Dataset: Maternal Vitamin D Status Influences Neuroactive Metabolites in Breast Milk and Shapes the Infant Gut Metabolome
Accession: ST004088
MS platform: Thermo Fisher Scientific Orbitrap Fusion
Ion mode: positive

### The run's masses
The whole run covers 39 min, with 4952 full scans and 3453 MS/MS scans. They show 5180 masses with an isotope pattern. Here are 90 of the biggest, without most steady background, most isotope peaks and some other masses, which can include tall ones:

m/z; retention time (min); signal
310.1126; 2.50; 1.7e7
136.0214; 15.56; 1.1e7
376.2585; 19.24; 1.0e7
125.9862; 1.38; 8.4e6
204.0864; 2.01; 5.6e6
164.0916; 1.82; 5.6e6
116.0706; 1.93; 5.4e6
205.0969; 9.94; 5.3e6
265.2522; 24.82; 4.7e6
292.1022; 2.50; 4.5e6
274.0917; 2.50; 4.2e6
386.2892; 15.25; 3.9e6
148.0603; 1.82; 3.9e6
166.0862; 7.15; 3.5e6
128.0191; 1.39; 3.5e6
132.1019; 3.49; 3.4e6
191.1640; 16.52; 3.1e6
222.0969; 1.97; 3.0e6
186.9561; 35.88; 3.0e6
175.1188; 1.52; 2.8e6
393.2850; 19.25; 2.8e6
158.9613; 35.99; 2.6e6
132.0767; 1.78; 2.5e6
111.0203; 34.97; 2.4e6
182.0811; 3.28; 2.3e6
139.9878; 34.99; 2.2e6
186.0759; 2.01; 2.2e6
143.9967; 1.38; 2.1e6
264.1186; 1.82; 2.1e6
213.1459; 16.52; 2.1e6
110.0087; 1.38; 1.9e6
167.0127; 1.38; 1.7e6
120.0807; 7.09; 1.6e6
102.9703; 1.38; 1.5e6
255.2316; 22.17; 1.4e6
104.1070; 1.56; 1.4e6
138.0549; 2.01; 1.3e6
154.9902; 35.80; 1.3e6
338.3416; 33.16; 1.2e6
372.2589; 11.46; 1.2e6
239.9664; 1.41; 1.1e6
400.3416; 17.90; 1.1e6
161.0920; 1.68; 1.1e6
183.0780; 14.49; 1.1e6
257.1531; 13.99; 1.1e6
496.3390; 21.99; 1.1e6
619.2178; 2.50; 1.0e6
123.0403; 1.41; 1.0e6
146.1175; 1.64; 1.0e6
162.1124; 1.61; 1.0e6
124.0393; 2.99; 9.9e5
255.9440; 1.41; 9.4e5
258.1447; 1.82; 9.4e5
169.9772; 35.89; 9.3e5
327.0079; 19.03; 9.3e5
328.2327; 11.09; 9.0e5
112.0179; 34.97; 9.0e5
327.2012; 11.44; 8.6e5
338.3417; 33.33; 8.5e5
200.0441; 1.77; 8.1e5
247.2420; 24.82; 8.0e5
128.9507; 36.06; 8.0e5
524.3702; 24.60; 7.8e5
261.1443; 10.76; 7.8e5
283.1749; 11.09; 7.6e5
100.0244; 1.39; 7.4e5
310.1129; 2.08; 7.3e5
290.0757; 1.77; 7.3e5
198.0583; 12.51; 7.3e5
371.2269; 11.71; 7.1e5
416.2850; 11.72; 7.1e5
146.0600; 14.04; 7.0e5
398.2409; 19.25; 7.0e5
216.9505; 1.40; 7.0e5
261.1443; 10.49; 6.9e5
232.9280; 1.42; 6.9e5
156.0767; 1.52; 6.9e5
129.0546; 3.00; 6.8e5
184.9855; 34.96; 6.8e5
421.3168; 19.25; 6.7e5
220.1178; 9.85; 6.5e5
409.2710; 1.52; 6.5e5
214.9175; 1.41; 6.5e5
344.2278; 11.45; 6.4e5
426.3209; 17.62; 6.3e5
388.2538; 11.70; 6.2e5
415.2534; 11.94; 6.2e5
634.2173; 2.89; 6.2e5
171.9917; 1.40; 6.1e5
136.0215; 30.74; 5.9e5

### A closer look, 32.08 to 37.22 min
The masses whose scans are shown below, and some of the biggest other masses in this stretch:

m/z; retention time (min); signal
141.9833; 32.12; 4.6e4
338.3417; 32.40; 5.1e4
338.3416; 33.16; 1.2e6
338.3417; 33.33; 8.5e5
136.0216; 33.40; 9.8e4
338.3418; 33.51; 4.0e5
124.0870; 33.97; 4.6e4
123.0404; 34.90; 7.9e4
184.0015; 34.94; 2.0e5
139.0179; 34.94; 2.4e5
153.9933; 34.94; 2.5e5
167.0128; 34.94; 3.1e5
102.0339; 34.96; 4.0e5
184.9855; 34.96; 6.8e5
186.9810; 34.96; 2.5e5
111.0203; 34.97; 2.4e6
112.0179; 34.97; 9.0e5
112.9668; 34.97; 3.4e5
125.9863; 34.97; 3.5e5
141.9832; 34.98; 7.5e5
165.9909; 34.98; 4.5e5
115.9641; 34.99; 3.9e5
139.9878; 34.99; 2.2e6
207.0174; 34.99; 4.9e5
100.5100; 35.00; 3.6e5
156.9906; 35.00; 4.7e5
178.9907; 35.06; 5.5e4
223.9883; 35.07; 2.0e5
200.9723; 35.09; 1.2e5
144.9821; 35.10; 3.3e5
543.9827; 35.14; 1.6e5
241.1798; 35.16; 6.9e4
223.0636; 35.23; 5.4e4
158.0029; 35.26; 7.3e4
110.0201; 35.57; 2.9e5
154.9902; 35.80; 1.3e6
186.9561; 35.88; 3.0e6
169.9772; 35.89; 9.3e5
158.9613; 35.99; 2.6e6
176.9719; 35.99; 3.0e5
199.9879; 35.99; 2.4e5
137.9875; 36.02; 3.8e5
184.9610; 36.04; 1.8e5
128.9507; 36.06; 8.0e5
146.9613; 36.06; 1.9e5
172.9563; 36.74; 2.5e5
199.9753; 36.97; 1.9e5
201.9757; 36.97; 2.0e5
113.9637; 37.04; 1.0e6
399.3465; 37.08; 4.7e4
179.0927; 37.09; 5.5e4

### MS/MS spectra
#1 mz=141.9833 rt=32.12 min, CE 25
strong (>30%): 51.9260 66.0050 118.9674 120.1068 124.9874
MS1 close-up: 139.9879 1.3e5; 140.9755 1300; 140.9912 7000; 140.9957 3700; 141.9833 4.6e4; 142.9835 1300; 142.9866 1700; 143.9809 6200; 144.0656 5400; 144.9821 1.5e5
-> Likely inorganic or metal-containing ion.

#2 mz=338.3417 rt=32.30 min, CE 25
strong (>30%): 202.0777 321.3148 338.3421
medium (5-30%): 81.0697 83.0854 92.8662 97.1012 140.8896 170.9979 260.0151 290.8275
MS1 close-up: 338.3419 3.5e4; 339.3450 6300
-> Ion formula probably C22H44NO+.

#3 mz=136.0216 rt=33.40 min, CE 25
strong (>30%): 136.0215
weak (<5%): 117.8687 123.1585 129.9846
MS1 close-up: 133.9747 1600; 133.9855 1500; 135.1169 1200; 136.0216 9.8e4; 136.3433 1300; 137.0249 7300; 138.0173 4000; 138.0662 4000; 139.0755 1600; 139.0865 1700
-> Ion formula probably C7H6NS+.

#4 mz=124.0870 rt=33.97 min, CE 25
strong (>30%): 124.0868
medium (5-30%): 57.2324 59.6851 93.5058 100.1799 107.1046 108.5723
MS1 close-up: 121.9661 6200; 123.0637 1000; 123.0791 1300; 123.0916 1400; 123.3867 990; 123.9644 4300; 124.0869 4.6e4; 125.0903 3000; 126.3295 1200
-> Ion formula C6H10N3+; adduct and structure open. This scan alone may not settle the call.

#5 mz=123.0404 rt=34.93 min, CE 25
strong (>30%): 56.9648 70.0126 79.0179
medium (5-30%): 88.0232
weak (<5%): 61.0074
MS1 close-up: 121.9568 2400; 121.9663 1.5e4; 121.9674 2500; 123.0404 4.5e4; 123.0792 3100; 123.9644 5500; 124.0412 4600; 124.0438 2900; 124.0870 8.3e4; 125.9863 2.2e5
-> Probably not a sample metabolite as such: magnesium adduct ion, MgC4H7N2O+.

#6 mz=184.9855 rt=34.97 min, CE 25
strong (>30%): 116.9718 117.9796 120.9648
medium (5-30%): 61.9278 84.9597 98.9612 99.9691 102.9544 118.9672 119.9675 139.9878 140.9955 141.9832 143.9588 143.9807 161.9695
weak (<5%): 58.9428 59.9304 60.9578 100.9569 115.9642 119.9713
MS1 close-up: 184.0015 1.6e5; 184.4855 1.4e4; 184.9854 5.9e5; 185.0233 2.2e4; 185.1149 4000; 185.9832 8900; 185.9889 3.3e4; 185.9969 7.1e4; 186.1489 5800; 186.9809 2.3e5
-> Likely inorganic or metal-containing ion.

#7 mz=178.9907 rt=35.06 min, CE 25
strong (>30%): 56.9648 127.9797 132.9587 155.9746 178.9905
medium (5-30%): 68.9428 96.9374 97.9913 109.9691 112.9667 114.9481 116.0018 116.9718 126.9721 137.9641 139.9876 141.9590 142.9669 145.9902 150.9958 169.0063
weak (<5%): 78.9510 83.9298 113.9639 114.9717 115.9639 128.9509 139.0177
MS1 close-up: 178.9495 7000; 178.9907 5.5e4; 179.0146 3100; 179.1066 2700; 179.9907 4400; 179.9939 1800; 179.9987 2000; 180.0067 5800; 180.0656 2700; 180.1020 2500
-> Likely inorganic or metal-containing ion.

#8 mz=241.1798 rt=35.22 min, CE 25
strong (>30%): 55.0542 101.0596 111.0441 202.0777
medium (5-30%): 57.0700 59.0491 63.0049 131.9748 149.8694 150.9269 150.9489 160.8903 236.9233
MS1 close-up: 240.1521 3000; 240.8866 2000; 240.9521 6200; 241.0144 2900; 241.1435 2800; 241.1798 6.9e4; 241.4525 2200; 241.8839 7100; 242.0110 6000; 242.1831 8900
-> Ion formula probably C14H25O3+.
Peak formulas, by exact mass: 111.0441 = C6H7O2+; 101.0596 = C5H9O2+; 59.0491 = C3H7O+; 57.0700 = C4H9+; 55.0542 = C4H7+

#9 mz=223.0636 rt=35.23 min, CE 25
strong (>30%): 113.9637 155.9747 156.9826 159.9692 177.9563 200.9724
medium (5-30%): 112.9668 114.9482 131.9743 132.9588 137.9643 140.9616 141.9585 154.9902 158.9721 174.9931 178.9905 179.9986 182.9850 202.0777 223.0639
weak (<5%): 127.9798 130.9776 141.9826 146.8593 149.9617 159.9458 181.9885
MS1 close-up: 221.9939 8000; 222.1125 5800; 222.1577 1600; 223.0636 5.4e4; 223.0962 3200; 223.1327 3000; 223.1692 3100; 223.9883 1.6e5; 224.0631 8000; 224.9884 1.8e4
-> Likely inorganic or metal-containing ion.

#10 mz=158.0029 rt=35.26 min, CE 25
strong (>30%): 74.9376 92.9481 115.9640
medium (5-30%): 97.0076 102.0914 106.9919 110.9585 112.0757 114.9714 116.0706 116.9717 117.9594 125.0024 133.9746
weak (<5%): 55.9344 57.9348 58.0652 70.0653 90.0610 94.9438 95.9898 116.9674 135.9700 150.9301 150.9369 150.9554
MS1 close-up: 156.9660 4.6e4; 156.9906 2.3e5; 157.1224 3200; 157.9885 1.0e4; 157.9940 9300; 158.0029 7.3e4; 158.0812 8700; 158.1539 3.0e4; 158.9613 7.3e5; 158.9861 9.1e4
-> Likely inorganic or metal-containing ion.

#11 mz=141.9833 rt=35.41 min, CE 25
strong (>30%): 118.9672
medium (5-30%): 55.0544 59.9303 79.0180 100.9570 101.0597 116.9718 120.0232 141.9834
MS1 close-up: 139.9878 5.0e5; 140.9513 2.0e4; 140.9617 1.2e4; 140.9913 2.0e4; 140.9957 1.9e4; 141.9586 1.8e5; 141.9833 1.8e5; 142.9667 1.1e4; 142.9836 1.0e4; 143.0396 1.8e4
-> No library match. Formula: undetermined. By mass alone: 79.0180 C5H3O+. The spectrum may be mixed.

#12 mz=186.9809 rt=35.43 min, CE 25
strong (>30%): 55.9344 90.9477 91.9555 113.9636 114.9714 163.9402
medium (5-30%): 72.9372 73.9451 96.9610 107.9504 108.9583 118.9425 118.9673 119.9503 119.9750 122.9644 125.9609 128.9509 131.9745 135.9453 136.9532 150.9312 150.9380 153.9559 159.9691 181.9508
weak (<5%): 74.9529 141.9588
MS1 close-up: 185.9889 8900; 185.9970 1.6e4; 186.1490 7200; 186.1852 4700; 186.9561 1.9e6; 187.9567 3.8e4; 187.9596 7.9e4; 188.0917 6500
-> Likely inorganic or metal-containing ion. The spectrum may be mixed.

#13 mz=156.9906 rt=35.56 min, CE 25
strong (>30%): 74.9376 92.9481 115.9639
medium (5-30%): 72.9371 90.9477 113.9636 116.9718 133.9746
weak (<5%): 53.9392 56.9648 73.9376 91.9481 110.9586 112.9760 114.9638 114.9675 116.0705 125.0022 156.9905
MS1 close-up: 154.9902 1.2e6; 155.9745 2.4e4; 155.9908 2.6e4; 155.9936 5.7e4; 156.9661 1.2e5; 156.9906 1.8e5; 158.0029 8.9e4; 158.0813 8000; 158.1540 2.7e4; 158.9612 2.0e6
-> Likely inorganic or metal-containing ion.

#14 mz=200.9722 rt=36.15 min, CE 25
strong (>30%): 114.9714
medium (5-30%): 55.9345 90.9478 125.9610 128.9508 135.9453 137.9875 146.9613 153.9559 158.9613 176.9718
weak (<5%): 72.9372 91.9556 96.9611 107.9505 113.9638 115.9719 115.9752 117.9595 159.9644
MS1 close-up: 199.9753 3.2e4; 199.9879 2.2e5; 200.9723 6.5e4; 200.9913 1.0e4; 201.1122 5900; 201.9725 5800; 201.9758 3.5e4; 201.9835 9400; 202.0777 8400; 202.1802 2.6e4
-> Likely inorganic or metal-containing ion.

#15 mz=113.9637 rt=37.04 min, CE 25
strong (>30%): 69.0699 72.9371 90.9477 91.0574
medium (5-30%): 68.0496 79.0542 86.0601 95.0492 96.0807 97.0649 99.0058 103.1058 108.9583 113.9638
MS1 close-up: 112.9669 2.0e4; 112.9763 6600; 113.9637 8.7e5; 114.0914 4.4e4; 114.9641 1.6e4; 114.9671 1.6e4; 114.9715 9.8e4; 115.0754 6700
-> Probably not a sample metabolite as such: iron adduct ion, FeC2H4NO+.

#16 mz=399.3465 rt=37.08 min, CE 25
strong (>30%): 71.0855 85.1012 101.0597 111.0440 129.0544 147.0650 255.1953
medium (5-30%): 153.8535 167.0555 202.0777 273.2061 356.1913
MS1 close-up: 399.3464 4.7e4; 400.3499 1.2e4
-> C24H47O4+; most likely C24H46O4 as [M+H]+. No structure assigned. Class: Fatty Acyls.
Ranked candidates for C24H46O4 [M+H]+: bis(7-methyloctyl) hexanedioate, CC(C)CCCCCCOC(=O)CCCCC(=O)OCCCCCCC(C)C, p=0.21; bis(3,5,5-trimethylhexyl) hexanedioate, CC(CCOC(=O)CCCCC(=O)OCCC(C)CC(C)(C)C)CC(C)(C)C, p=0.05; something else, p=0.74
Peak formulas, by exact mass: 273.2061 = C15H29O4+; 255.1953 = C15H27O3+; 147.0650 = C6H11O4+; 129.0544 = C6H9O3+; 111.0440 = C6H7O2+; 101.0597 = C5H9O2+; 85.1012 = C6H13+; 71.0855 = C5H11+

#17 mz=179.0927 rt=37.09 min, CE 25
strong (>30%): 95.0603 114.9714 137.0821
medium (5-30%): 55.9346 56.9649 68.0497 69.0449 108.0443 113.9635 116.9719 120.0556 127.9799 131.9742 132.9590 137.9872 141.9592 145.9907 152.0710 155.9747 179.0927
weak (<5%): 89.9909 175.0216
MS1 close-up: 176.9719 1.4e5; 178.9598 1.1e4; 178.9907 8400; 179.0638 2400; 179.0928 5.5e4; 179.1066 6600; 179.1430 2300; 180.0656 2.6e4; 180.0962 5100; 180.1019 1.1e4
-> Ion formula probably C8H11N4O+.

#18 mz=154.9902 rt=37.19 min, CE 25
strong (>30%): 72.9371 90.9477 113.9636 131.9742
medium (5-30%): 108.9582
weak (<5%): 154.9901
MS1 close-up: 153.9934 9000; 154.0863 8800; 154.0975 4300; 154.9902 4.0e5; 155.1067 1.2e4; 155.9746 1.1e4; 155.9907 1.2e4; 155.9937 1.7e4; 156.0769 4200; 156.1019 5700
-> Likely inorganic or metal-containing ion.

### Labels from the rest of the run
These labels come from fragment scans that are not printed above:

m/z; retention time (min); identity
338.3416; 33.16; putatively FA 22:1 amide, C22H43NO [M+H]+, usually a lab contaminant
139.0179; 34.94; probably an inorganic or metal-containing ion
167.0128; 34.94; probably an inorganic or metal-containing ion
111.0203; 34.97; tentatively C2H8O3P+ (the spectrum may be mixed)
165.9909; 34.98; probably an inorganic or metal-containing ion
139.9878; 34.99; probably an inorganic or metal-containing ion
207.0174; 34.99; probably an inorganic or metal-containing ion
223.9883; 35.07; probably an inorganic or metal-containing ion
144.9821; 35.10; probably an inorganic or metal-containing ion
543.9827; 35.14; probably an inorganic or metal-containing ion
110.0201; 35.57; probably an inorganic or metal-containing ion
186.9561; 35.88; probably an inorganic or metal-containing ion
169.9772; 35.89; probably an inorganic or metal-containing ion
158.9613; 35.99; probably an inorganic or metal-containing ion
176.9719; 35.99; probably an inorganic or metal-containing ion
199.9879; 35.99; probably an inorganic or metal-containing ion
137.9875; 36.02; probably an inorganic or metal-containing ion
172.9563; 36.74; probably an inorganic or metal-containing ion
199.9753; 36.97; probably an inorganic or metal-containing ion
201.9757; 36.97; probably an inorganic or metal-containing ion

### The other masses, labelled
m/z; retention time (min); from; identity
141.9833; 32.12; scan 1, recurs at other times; probably an inorganic or metal-containing ion (perhaps background, or a peak's tail)
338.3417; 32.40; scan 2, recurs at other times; tentatively C22H44NO+ (perhaps background, or a peak's tail)
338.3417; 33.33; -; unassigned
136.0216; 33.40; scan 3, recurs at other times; tentatively C7H6NS+ (perhaps background, or a peak's tail)
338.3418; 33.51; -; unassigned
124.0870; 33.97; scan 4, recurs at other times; probably C6H10N3+ (perhaps background, or a peak's tail)
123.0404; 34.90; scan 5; probably a magnesium adduct ion
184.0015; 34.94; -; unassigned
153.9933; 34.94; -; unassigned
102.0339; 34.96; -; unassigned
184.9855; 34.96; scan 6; probably an inorganic or metal-containing ion
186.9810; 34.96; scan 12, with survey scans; probably an isotope peak of 184.9855
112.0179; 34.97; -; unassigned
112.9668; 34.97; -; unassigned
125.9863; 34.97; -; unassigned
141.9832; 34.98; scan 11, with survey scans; probably an isotope peak of 139.9878
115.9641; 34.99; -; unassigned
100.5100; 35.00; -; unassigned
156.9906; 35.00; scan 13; probably an inorganic or metal-containing ion
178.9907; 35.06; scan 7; probably an inorganic or metal-containing ion
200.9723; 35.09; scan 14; probably an inorganic or metal-containing ion
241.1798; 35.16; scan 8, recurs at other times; tentatively C14H25O3+ (perhaps background, or a peak's tail)
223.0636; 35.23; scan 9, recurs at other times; probably an inorganic or metal-containing ion (perhaps background, or a peak's tail)
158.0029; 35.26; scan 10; probably an inorganic or metal-containing ion
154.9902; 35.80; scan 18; probably an inorganic or metal-containing ion
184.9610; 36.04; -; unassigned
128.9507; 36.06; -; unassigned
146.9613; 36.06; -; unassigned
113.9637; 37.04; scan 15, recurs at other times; probably an iron adduct ion (perhaps background, or a peak's tail)
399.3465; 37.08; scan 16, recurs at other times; probably C24H46O4 [M+H]+ (perhaps background, or a peak's tail)
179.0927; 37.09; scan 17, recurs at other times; tentatively C8H11N4O+ (perhaps background, or a peak's tail)